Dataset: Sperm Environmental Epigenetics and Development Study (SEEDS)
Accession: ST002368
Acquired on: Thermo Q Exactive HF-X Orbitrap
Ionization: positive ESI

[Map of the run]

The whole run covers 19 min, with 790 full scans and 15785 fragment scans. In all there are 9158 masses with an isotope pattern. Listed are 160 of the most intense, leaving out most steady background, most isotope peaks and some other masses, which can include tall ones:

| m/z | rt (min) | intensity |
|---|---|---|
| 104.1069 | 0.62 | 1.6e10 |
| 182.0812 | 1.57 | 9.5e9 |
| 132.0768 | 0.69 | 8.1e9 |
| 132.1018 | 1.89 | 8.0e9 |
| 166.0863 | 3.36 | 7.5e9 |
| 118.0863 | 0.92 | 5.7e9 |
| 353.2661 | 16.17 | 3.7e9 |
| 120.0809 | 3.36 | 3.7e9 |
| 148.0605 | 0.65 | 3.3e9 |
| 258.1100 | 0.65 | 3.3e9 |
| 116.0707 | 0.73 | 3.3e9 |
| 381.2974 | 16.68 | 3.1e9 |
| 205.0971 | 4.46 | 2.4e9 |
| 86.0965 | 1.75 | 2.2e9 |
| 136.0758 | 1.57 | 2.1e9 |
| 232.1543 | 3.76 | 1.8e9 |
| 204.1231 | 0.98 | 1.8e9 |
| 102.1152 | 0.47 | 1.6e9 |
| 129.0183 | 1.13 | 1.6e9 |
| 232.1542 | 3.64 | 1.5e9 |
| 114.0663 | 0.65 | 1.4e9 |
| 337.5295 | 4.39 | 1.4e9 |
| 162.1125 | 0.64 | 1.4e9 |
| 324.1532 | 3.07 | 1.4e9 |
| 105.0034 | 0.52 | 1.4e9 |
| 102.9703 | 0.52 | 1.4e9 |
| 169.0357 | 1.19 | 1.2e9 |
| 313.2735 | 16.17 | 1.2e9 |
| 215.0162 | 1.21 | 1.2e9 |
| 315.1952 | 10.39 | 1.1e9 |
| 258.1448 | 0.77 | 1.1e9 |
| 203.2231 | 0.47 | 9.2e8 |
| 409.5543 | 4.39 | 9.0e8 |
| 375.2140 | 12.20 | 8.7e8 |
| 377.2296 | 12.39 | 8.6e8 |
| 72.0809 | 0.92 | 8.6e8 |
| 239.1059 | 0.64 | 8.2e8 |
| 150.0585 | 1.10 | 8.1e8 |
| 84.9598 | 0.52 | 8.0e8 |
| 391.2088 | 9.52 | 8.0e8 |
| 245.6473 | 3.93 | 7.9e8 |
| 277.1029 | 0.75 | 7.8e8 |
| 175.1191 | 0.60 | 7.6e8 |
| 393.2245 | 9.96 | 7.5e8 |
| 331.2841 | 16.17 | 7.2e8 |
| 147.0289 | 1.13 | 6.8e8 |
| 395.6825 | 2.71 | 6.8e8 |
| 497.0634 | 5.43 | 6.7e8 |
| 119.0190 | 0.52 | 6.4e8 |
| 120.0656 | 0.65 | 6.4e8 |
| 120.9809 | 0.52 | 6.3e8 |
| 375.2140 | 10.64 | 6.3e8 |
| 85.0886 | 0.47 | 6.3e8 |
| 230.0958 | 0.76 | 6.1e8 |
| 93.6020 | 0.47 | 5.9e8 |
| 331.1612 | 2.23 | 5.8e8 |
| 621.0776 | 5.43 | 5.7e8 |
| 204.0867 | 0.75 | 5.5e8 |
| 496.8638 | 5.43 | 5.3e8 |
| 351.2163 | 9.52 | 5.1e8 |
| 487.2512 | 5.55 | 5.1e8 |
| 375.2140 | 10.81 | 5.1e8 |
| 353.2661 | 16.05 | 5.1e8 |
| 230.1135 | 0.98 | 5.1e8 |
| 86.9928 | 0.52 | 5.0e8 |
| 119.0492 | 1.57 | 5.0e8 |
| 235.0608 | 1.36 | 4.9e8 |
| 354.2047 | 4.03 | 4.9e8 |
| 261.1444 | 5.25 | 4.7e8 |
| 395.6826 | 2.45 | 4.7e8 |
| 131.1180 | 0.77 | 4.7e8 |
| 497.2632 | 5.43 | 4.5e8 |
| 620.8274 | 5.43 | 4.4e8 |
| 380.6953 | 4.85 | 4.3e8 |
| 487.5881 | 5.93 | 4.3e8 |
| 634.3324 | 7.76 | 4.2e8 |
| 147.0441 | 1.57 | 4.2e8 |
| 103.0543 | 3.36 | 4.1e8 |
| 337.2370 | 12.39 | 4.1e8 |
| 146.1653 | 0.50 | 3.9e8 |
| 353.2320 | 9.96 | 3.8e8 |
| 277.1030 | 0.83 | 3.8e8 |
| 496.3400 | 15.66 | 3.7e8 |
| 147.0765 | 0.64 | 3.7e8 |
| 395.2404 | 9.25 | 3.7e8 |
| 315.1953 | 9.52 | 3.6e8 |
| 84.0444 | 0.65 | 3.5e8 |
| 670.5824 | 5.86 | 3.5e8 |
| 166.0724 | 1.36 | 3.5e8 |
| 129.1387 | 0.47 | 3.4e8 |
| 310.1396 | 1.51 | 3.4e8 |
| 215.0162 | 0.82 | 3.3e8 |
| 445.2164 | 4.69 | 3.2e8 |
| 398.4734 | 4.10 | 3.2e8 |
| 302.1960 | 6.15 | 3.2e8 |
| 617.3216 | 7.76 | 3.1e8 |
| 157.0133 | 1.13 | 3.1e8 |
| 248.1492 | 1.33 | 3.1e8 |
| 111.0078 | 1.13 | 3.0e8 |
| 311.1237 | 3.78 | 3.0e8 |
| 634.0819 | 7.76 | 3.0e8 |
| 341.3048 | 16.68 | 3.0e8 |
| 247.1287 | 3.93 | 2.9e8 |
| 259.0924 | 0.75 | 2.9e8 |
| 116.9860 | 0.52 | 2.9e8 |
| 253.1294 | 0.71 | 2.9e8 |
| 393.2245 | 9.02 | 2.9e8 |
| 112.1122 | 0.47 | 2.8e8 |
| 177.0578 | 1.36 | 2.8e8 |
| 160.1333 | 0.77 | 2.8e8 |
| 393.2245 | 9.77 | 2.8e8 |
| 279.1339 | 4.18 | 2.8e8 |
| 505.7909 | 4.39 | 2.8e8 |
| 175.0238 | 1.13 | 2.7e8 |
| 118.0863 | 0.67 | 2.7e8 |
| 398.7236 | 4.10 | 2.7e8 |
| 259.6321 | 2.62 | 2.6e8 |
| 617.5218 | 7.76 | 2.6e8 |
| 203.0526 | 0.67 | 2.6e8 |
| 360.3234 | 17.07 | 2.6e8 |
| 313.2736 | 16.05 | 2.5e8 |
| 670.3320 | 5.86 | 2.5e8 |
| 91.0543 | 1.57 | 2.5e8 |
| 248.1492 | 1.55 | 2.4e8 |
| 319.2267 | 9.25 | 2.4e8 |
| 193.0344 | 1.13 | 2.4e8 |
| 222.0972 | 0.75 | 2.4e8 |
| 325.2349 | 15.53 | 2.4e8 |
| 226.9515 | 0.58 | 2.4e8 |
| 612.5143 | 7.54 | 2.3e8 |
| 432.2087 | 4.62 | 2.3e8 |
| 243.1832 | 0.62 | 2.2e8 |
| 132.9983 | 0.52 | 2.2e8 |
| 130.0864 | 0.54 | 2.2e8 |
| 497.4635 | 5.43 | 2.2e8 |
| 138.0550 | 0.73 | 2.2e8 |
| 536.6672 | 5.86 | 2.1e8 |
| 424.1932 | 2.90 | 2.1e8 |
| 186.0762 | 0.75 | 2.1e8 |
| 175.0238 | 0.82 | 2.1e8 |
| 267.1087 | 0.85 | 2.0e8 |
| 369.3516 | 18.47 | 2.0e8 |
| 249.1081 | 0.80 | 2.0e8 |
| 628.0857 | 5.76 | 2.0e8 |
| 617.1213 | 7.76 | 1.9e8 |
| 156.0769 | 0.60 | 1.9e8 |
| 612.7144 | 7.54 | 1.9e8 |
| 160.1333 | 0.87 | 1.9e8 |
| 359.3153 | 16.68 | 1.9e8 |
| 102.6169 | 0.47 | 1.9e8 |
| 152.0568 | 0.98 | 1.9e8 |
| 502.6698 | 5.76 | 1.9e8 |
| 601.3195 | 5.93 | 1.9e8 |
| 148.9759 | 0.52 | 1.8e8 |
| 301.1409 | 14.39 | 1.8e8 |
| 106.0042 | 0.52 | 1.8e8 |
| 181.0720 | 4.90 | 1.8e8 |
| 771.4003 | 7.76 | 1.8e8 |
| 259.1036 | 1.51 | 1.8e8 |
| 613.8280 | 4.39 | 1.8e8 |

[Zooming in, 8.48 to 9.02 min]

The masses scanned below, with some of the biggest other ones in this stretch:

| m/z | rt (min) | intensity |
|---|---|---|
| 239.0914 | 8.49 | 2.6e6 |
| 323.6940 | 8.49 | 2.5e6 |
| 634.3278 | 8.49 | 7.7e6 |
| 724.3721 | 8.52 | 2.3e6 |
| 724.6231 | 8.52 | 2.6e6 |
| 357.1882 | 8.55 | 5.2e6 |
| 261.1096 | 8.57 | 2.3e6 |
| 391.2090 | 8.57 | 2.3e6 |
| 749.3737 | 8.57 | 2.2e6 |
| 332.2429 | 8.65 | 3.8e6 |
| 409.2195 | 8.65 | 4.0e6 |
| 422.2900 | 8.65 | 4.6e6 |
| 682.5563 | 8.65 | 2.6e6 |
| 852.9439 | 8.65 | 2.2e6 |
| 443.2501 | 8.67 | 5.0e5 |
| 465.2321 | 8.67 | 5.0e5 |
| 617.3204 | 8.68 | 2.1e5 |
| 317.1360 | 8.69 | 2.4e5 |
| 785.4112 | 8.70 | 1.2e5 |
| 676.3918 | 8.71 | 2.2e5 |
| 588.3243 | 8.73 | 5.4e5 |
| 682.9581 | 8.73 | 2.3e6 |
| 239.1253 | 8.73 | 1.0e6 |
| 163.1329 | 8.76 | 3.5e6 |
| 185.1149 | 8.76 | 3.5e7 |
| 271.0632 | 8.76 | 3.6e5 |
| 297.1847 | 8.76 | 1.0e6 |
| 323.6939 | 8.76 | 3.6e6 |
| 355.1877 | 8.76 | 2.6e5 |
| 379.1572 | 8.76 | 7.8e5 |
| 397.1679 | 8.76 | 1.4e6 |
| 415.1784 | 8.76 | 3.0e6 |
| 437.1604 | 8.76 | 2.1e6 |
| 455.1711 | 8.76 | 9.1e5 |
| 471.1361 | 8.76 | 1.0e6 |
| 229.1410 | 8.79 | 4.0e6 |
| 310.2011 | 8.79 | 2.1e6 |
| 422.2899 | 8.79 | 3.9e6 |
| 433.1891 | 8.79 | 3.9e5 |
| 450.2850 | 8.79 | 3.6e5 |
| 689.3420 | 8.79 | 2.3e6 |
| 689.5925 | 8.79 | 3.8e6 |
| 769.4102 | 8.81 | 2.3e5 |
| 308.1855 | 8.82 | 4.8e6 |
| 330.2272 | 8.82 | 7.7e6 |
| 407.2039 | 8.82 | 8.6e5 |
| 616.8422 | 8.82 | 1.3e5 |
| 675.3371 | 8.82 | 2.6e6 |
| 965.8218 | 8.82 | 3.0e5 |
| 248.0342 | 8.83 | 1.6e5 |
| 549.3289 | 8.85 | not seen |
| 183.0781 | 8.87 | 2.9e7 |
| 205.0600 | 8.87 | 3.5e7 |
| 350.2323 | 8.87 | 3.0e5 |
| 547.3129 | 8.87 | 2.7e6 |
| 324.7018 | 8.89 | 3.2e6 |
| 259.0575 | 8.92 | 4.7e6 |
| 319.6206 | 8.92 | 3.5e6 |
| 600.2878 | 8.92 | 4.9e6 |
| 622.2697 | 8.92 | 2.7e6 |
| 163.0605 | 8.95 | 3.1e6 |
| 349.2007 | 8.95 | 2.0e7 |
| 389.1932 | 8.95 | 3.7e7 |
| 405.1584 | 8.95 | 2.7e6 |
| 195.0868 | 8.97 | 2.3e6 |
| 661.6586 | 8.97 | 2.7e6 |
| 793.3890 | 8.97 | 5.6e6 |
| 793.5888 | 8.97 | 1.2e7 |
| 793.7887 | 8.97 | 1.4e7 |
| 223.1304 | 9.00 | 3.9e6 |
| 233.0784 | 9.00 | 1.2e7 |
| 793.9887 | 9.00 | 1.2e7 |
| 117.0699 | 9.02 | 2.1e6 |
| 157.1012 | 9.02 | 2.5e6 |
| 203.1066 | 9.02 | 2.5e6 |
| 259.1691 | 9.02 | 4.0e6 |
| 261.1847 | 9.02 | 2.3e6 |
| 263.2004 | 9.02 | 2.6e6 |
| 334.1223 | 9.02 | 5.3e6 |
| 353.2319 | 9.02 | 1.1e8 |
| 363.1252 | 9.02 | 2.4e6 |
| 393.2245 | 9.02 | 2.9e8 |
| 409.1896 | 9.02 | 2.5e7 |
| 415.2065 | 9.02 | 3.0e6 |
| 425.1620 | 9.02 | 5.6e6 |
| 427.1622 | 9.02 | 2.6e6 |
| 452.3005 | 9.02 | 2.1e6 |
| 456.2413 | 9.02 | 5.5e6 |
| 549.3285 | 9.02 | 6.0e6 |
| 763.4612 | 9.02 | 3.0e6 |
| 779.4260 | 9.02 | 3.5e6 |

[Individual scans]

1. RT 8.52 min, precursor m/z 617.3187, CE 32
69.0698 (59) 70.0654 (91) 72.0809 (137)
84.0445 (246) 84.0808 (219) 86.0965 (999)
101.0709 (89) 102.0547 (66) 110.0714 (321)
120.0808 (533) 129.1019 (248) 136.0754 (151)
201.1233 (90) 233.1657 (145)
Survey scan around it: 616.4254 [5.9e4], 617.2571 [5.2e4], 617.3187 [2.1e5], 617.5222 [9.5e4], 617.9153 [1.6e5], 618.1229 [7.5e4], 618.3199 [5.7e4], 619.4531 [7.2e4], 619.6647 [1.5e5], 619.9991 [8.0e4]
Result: Low-mass fragments fit 136.0754 C8H10NO+, 120.0808 C8H10N+, 110.0714 C5H8N3+, 102.0547 C4H8NO2+, 101.0709 C4H9N2O+, 86.0965 C5H12N+, 84.0808 C5H10N+, 84.0445 C4H6NO+, 72.0809 C4H10N+, 70.0654 C4H8N+, 69.0698 C5H9+. Tentative formulas, best first: C31H45N4O9+ 0.17. The spectrum may be mixed.

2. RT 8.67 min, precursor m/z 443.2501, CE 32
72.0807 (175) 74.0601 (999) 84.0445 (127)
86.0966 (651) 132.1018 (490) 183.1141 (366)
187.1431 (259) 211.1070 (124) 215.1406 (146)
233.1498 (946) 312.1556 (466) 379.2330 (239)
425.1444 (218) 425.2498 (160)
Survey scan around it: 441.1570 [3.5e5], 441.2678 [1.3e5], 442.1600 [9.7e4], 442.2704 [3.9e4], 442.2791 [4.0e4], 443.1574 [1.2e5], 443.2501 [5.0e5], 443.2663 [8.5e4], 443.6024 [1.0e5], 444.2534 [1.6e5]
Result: Ion formula probably C20H35N4O7+. Confidence 0.89.
Peak assignments:
- 379.2330 C19H31N4O4+ (loss of CH2O2 + H2O)
- 312.1556 C14H22N3O5+ (loss of C6H13NO2)
- 233.1498 C10H21N2O4+
- 211.1070 C10H15N2O3+
- 132.1018 C6H14NO2+
- 86.0966 C5H12N+
- 84.0445 C4H6NO+
- 74.0601 C3H8NO+
- 72.0807 C4H10N+

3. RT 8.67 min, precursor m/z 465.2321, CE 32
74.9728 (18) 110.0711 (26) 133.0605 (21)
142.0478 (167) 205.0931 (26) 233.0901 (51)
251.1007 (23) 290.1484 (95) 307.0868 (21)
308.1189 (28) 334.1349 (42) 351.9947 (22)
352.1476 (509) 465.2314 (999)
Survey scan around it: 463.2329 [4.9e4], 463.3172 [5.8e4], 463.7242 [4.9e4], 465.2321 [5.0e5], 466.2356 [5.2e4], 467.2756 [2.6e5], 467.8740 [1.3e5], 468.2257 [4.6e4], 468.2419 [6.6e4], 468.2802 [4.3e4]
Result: Ion formula probably C20H34N4NaO7+. Another ion of the same compound would help confirm this. Confidence 0.87.
Peak assignments:
- 465.2314 C20H34N4NaO7+ precursor
- 352.1476 C14H23N3NaO6+ (loss of C6H11NO)
- 290.1484 C13H21N3NaO3+ (loss of C7H13NO4)
- 251.1007 C10H16N2NaO4+
- 233.0901 C10H14N2NaO3+
- 205.0931 C6H13N4O4+
- 142.0478 C4H9NNaO3+
- 133.0605 C4H9N2O3+
- 110.0711 C5H8N3+

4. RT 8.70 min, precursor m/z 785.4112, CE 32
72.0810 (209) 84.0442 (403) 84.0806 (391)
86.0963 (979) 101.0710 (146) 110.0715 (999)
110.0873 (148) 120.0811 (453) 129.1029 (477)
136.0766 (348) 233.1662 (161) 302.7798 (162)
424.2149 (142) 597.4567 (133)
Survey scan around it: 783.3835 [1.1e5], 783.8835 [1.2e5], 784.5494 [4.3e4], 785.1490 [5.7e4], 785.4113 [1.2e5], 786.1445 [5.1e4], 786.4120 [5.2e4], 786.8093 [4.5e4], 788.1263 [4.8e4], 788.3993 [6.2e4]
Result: Low-mass fragments fit 129.1029 C6H13N2O+, 120.0811 C8H10N+, 110.0715 C5H8N3+, 101.0710 C4H9N2O+, 86.0963 C5H12N+, 84.0806 C5H10N+, 84.0442 C4H6NO+, 72.0810 C4H10N+.

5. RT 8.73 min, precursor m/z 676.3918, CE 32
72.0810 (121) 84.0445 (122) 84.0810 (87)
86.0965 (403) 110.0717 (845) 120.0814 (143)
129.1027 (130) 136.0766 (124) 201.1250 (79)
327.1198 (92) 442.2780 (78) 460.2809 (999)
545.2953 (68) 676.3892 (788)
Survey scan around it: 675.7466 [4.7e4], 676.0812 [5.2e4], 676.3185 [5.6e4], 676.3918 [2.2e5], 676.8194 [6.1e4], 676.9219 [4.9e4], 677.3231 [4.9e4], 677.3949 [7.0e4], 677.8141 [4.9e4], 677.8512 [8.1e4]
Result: Low-mass fragments fit 129.1027 C6H13N2O+, 120.0814 C8H10N+, 110.0717 C5H8N3+, 86.0965 C5H12N+, 84.0810 C5H10N+, 84.0445 C4H6NO+, 72.0810 C4H10N+. Tentative formulas, best first: C34H54N5O9+ 0.13. The spectrum may be mixed.

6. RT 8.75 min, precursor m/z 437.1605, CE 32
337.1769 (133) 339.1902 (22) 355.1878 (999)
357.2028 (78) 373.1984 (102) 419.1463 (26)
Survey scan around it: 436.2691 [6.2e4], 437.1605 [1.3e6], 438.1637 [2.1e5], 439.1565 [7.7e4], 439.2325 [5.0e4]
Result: C20H30NaO7S+; most likely C20H30O7S as [M+Na]+. No structure assigned. Confidence 0.96.
Peak assignments:
- 373.1984 C20H30NaO5+ (loss of O2S)
- 357.2028 C20H30NaO4+ (loss of SO3)
- 355.1878 C20H28NaO4+ (loss of H2O3S)

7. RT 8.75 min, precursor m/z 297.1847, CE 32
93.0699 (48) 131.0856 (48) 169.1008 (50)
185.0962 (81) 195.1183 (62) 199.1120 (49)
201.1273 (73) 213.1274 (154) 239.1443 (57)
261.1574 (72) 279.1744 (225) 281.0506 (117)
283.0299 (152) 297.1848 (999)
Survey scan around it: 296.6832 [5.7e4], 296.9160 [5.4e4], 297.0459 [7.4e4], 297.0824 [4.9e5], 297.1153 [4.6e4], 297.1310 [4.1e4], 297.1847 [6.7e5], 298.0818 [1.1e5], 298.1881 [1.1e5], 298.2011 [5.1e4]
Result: Ion formula C20H25O2+; adduct and structure open. Confidence 1.00.
Peak assignments:
- 297.1848 C20H25O2+ precursor
- 279.1744 C20H23O+ (loss of H2O)
- 213.1274 C15H17O+ (loss of C5H8O)
- 201.1273 C14H17O+ (loss of C6H8O)
- 199.1120 C14H15O+ (loss of C6H10O)
- 185.0962 C13H13O+ (loss of C7H12O)
- 169.1008 C13H13+ (loss of C7H12O2)
- 131.0856 C10H11+ (loss of C10H14O2)
- 93.0699 C7H9+

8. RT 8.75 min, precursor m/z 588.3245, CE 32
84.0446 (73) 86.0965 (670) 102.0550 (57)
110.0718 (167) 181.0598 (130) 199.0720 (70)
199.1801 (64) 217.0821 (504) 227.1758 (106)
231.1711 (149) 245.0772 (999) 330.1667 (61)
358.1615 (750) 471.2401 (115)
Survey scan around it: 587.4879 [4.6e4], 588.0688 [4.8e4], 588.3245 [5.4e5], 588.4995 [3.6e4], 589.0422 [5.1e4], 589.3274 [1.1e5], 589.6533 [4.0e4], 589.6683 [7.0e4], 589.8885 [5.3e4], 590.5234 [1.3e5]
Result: C26H46N5O10+; most likely C26H45N5O10 as [M+H]+. No structure assigned. Confidence 0.99.
Peak assignments:
- 358.1615 C15H24N3O7+
- 330.1667 C14H24N3O6+
- 245.0772 C9H13N2O6+
- 231.1711 C11H23N2O3+
- 227.1758 C12H23N2O2+
- 217.0821 C8H13N2O5+
- 199.1801 C11H23N2O+
- 199.0720 C8H11N2O4+
- 181.0598 C6H7N5O2+•
- 110.0718 C5H8N3+
- 102.0550 C4H8NO2+
- 86.0965 C5H12N+
- 84.0446 C4H6NO+

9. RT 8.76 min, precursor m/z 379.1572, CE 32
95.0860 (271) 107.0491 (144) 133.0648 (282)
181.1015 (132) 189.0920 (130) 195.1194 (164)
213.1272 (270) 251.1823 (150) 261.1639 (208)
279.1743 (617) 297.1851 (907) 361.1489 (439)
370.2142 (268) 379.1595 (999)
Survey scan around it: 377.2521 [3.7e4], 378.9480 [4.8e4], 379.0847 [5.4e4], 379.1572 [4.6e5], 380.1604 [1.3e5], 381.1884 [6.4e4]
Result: Low-mass fragments fit 107.0491 C7H7O+, 95.0860 C7H11+. Tentative formulas, best first: C20H25ClFN2O2+ 0.25.

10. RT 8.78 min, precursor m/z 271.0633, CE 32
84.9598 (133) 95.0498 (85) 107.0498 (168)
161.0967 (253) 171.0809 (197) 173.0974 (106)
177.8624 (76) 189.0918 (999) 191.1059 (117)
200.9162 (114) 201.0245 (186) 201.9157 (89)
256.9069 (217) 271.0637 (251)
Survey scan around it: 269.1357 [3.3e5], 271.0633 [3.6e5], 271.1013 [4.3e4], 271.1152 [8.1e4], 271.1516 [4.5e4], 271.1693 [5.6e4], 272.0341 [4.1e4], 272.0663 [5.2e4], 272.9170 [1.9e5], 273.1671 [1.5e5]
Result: Losses from the precursor: SO3 to 191.1059. Tentative formulas, best first: C12H15O5S+ 0.63. If right, neutral C12H14O5S, [M+H]+. Under C12H15O5S+: assigned ions: 191.1059 C12H15O2+, 189.0918 C12H13O2+, 171.0809 C12H11O+, 161.0967 C11H13O+, 107.0498 C7H7O+, 95.0498 C6H7O+.

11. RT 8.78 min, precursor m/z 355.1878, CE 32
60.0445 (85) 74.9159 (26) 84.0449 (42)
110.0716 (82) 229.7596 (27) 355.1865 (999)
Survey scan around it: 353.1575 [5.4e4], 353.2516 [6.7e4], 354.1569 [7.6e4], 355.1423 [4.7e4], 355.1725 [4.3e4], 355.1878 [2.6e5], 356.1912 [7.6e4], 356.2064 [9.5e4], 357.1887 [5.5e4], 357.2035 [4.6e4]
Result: Comes out with scan 6, which has this ion among its fragments, so it may be a piece formed before the scan. Without that clue: Ion formula C20H28NaO4+; adduct and structure open. Another ion of the same compound would help confirm this.

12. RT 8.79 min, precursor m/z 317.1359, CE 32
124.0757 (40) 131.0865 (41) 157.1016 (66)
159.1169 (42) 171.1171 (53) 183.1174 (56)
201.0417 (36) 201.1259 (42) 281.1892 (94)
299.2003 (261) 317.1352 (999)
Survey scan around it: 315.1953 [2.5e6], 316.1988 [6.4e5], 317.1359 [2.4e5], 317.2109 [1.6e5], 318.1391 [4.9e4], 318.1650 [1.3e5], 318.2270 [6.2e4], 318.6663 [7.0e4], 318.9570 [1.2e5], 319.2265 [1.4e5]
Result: Low-mass fragments fit 171.1171 C13H15+, 159.1169 C12H15+, 157.1016 C12H13+, 124.0757 C7H10NO+.

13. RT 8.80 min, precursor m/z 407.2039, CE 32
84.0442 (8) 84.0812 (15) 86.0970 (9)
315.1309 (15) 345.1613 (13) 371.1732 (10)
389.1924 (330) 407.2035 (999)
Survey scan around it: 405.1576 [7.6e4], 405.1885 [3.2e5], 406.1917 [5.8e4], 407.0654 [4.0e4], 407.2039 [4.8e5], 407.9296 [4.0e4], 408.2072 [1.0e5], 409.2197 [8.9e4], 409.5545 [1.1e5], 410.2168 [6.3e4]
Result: Ion formula probably C20H32NaO7+. Another ion of the same compound would help confirm this. Confidence 0.62.
Peak assignments:
- 407.2035 C20H32NaO7+ precursor
- 389.1924 C20H30NaO6+ (loss of H2O)

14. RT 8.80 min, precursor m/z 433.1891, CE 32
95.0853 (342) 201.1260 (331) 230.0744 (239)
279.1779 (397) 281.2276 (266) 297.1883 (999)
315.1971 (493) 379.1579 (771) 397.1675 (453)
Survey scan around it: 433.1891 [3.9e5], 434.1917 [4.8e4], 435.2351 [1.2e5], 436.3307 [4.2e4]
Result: Ion formula probably C20H33O8S+. Confidence 0.63.
Chance of each structure for C20H32O8S [M+H]+:
- 42% C=C1CCC2C(C)(CO)C(O)CCC2(C)C1CC(C1C(=O)OCC1O)S(=O)(=O)O
- 58% not listed
Peak assignments:
- 397.1675 C20H29O6S+ (loss of 2 H2O)
- 379.1579 C20H27O5S+ (loss of 3 H2O)
- 297.1883 C17H29O2S+ (loss of C3H4O6)
- 279.1779 C17H27OS+ (loss of C3H6O7)
- 95.0853 C7H11+

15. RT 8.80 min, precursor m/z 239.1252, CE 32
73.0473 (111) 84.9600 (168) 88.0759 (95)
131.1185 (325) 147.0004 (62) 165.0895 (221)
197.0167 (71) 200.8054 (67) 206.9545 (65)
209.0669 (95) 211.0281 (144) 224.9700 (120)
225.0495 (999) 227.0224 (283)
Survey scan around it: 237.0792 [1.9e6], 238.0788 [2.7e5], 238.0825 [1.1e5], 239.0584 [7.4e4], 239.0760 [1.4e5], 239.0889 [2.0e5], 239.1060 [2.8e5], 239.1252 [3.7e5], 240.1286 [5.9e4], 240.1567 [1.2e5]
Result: Reads as siloxane background ion. A better scan would help confirm this. Confidence 0.93. The spectrum may be mixed.

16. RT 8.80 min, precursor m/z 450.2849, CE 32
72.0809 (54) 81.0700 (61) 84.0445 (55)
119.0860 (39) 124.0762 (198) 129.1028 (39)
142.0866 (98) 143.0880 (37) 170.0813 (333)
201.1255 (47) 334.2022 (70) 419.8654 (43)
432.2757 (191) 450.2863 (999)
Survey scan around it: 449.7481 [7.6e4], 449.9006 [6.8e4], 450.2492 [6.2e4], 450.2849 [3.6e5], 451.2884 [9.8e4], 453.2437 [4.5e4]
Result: Ion formula probably C25H40NO6+. A better scan would help confirm this. Confidence 0.82.
Peak assignments:
- 450.2863 C25H40NO6+ precursor
- 432.2757 C25H38NO5+ (loss of H2O)
- 334.2022 C19H28NO4+ (loss of C6H12O2)
- 170.0813 C8H12NO3+
- 142.0866 C7H12NO2+
- 124.0762 C7H10NO+
- 119.0860 C9H11+
- 84.0445 C4H6NO+
- 81.0700 C6H9+
- 72.0809 C4H10N+

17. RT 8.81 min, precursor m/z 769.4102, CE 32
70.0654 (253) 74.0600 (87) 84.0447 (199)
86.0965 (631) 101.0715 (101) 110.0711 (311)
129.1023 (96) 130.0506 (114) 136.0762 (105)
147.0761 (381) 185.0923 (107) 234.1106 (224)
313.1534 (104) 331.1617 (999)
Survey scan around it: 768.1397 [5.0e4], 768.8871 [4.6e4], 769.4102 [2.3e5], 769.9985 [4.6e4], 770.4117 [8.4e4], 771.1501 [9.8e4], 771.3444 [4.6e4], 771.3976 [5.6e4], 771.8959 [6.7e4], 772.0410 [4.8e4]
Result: Low-mass fragments fit 147.0761 C5H11N2O3+, 136.0762 C8H10NO+, 130.0506 C5H8NO3+, 129.1023 C6H13N2O+, 110.0711 C5H8N3+, 101.0715 C4H9N2O+, 86.0965 C5H12N+, 84.0447 C4H6NO+, 74.0600 C3H8NO+, 70.0654 C4H8N+.

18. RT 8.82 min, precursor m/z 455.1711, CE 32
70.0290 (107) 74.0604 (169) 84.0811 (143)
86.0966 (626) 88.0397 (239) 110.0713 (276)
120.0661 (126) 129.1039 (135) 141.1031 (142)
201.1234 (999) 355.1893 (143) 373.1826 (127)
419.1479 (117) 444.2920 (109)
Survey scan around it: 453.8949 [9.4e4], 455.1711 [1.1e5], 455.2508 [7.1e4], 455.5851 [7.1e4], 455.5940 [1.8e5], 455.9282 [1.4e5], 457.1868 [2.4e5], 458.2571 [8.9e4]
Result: Low-mass fragments fit 120.0661 C4H10NO3+, 110.0713 C5H8N3+, 88.0397 C3H6NO2+, 86.0966 C5H12N+, 84.0811 C5H10N+, 74.0604 C3H8NO+, 70.0290 C3H4NO+. Tentative formulas, best first: C18H27N6O6S+ 0.08. The spectrum may be mixed.

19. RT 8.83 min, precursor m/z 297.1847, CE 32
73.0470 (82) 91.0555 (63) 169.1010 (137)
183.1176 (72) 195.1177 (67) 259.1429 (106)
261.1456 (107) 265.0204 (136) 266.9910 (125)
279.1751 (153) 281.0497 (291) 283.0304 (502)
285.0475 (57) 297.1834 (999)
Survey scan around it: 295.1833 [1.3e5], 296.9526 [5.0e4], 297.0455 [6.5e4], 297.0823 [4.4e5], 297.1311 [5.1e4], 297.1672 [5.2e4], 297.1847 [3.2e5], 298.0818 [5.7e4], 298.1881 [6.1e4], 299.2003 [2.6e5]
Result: Ion formula probably C20H25O2+. The spectrum may be mixed.

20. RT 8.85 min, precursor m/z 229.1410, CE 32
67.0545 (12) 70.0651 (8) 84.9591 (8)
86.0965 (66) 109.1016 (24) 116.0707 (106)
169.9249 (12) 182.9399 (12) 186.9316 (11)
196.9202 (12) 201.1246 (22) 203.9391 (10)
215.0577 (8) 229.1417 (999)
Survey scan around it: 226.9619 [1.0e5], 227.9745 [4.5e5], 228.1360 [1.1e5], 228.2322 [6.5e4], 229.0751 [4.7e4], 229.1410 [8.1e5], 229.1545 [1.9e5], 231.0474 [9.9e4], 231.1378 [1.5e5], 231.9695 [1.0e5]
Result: Reads as inorganic or metal-containing ion. A better scan would help confirm this. Confidence 0.78.

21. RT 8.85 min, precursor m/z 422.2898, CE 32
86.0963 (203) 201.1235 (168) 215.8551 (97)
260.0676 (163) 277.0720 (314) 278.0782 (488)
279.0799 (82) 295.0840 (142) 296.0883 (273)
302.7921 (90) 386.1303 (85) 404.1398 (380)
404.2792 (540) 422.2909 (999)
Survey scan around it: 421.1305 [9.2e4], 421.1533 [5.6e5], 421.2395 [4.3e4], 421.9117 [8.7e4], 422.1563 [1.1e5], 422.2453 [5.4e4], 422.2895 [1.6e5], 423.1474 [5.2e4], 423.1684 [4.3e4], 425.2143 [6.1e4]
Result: Ion formula probably C24H40NO5+. A better scan would help confirm this. The spectrum may be mixed.

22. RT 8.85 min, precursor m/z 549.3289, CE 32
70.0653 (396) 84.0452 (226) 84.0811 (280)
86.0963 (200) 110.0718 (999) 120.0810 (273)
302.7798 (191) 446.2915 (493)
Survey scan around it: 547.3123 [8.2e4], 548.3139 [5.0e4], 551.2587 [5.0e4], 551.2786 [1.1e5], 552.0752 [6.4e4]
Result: Low-mass fragments fit 120.0810 C8H10N+, 86.0963 C5H12N+, 84.0811 C5H10N+, 70.0653 C4H8N+.

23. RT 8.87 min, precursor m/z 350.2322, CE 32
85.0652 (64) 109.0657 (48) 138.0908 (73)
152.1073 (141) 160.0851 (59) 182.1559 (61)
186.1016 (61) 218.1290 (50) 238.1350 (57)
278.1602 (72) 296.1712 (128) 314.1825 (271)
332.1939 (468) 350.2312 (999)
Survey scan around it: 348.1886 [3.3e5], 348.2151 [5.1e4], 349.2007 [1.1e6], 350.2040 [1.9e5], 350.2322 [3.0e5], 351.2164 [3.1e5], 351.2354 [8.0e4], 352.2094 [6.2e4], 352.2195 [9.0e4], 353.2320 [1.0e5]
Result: Ion formula C20H32NO4+; adduct and structure open. A better scan would help confirm this.

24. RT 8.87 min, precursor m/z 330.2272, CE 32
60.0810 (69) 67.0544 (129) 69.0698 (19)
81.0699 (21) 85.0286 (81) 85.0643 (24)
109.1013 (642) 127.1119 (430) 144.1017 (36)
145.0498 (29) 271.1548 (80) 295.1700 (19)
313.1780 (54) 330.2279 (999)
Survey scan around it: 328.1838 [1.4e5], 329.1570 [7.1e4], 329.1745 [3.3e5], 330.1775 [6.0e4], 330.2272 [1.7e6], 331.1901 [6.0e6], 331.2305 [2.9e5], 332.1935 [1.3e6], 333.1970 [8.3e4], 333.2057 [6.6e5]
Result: C17H32NO5+; most likely C17H31NO5 as [M+H]+. No structure assigned. Confidence 0.89.
Peak assignments:
- 330.2279 C17H32NO5+ precursor
- 271.1548 C14H23O5+ (loss of C3H9N)
- 145.0498 C6H9O4+ (loss of C11H23NO)
- 144.1017 C7H14NO2+ (loss of C10H18O3)
- 127.1119 C8H15O+
- 109.1013 C8H13+
- 85.0286 C4H5O2+
- 67.0544 C5H7+
- 60.0810 C3H10N+

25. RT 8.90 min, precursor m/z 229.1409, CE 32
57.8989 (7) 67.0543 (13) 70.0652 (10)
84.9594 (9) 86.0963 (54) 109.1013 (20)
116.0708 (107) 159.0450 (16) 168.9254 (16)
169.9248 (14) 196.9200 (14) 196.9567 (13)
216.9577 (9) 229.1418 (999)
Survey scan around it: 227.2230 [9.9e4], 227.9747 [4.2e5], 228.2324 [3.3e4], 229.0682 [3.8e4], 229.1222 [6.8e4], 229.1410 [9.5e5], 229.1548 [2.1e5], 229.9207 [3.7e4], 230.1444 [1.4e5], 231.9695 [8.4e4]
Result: Reads as inorganic or metal-containing ion. A better scan would help confirm this. Confidence 0.78.

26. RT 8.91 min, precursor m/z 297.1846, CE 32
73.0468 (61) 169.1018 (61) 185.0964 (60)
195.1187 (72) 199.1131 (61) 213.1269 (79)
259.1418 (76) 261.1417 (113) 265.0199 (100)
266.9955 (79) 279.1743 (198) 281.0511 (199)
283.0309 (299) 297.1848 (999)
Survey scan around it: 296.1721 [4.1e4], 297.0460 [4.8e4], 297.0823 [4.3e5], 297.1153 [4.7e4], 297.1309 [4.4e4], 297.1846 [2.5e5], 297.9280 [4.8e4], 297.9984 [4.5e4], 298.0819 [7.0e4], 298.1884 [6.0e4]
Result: Ion formula probably C20H25O2+. The spectrum may be mixed.

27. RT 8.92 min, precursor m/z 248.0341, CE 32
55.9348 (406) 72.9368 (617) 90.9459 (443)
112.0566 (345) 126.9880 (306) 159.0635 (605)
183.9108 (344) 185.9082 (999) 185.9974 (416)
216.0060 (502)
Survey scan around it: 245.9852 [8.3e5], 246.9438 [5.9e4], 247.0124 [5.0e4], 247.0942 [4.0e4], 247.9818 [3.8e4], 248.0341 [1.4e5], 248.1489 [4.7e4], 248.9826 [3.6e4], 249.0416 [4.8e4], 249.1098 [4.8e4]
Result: Reads as inorganic or metal-containing ion. Confidence 0.65.

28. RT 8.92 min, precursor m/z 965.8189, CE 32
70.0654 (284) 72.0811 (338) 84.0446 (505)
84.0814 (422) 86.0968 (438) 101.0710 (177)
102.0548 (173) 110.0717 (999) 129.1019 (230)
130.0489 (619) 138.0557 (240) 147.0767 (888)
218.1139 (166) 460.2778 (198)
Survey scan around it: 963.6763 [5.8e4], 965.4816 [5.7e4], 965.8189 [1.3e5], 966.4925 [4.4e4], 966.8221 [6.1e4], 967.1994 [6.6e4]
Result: Low-mass fragments fit 147.0767 C5H11N2O3+, 129.1019 C6H13N2O+, 110.0717 C5H8N3+, 102.0548 C4H8NO2+, 101.0710 C4H9N2O+, 86.0968 C5H12N+, 84.0814 C5H10N+, 84.0446 C4H6NO+, 72.0811 C4H10N+, 70.0654 C4H8N+.

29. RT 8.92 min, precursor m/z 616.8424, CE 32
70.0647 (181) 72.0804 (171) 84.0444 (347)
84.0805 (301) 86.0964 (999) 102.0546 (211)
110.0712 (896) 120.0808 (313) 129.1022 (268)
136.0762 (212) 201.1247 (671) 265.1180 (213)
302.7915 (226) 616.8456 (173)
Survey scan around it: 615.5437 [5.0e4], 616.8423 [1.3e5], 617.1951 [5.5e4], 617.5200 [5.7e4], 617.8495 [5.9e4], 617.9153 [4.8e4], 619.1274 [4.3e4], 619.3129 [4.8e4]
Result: Low-mass fragments fit 136.0762 C8H10NO+, 129.1022 C6H13N2O+, 120.0808 C8H10N+, 110.0712 C5H8N3+, 102.0546 C4H8NO2+, 86.0964 C5H12N+, 84.0805 C5H10N+, 84.0444 C4H6NO+, 72.0804 C4H10N+, 70.0647 C4H8N+.

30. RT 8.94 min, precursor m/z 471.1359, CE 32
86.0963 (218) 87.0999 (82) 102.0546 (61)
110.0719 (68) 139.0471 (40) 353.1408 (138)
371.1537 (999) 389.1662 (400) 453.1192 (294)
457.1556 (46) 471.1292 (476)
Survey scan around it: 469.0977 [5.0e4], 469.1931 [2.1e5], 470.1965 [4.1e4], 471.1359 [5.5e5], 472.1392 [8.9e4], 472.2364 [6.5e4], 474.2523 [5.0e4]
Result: Low-mass fragments fit 102.0546 C4H8NO2+, 86.0963 C5H12N+.

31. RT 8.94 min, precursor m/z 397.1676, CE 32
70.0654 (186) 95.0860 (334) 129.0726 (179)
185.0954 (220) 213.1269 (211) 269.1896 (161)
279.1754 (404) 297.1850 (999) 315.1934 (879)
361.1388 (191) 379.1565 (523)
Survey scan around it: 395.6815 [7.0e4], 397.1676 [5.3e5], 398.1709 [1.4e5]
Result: Losses from the precursor: H2O to 379.1565. Low-mass fragments fit 95.0860 C7H11+, 70.0654 C4H8N+.

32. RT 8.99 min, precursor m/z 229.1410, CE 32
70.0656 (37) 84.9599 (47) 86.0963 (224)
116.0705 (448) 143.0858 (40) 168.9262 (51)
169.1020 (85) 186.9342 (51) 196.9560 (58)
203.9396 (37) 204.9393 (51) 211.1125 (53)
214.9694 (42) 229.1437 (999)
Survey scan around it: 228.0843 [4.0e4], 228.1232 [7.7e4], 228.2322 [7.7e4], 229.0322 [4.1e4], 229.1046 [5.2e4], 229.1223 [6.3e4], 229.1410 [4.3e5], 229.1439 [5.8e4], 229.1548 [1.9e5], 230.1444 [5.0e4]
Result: Reads as inorganic or metal-containing ion. A better scan would help confirm this. Confidence 0.78.

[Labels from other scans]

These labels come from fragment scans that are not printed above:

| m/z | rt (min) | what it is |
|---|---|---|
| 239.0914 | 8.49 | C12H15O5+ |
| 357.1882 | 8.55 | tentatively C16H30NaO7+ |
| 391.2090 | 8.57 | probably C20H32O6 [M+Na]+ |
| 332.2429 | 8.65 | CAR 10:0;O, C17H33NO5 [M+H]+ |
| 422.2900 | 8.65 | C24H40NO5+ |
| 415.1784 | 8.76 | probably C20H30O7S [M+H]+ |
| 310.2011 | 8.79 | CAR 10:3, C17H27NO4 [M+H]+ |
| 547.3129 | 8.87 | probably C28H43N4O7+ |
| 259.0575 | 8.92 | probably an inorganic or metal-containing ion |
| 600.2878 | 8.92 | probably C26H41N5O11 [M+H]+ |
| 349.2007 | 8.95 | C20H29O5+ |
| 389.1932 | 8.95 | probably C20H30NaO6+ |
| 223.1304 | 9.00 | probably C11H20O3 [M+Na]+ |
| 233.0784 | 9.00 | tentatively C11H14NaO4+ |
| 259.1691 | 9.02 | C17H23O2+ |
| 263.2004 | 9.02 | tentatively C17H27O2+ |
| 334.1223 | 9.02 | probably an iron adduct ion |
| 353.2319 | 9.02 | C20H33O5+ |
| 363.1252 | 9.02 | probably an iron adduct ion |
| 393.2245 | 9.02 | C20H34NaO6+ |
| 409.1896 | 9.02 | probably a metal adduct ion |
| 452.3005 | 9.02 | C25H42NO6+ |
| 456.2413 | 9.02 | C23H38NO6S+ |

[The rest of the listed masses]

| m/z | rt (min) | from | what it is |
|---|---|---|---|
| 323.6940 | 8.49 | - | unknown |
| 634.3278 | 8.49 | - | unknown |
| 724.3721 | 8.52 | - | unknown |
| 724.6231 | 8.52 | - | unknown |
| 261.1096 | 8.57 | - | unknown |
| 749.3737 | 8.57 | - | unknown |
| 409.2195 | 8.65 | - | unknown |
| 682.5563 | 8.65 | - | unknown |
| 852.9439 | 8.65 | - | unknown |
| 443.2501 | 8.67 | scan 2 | tentatively C20H35N4O7+ |
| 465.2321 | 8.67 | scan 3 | tentatively C20H34N4NaO7+ |
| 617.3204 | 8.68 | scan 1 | unknown |
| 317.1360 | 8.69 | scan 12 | unknown |
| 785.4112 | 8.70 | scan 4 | unknown |
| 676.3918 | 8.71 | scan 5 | unknown |
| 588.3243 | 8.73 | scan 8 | probably C26H45N5O10 [M+H]+ |
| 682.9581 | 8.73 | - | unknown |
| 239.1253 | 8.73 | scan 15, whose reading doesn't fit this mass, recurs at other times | unknown (perhaps background, or a peak's tail) |
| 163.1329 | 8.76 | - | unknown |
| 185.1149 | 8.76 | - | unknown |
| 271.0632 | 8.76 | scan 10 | unknown |
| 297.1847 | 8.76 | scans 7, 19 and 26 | C20H25O2+ |
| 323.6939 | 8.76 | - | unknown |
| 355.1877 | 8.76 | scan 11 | probably C20H28NaO4+ |
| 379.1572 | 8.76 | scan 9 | unknown |
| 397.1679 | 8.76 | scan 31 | unknown |
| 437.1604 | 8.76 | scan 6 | probably C20H30O7S [M+Na]+ |
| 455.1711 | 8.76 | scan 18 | unknown |
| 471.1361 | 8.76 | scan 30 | unknown |
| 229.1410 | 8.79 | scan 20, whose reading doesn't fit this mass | unknown |
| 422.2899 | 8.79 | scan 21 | tentatively C24H40NO5+ (the spectrum may be mixed) |
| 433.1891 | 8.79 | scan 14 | tentatively C20H33O8S+ |
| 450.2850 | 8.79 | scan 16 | tentatively C25H40NO6+ |
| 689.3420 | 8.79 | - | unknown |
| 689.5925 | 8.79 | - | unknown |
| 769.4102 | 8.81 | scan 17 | unknown |
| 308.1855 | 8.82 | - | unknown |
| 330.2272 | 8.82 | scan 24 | probably C17H31NO5 [M+H]+ |
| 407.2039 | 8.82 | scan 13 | tentatively C20H32NaO7+ |
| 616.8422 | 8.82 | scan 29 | unknown |
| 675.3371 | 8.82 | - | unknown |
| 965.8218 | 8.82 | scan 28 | unknown |
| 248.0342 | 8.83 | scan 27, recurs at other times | probably an inorganic or metal-containing ion (perhaps background, or a peak's tail) |
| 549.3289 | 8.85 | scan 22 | unknown |
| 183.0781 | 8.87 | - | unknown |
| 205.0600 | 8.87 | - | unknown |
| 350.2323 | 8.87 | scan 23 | probably C20H32NO4+ |
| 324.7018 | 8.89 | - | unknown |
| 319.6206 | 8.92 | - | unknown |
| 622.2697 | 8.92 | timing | probably [M+Na]+ of the molecule that gives 600.2878 (C26H41N5O11) |
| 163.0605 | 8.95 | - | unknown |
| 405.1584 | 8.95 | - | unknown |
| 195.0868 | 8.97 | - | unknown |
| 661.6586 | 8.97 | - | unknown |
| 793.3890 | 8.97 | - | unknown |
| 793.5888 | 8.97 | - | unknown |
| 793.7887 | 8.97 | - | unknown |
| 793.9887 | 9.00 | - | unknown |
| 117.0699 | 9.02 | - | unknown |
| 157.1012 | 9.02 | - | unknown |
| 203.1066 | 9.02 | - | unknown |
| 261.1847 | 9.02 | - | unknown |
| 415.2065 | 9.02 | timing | probably [M+2Na-H]+ of the molecule that gives 393.2245 (C20H34O6) |
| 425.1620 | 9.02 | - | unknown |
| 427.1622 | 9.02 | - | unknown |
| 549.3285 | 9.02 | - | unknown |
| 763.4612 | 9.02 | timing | probably [2M+Na]+ of the molecule that gives 393.2245 (C20H34O6) |
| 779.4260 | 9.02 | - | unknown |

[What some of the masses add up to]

- At 8.92 min, 2 masses probably come from one molecule, C26H41N5O11: 600.2878 [M+H]+ and 622.2697 [M+Na]+.
- At 9.02 min, 3 masses probably come from one molecule, C20H34O6: 393.2245 [M+Na]+, 415.2065 [M+2Na-H]+ and 763.4612 [2M+Na]+.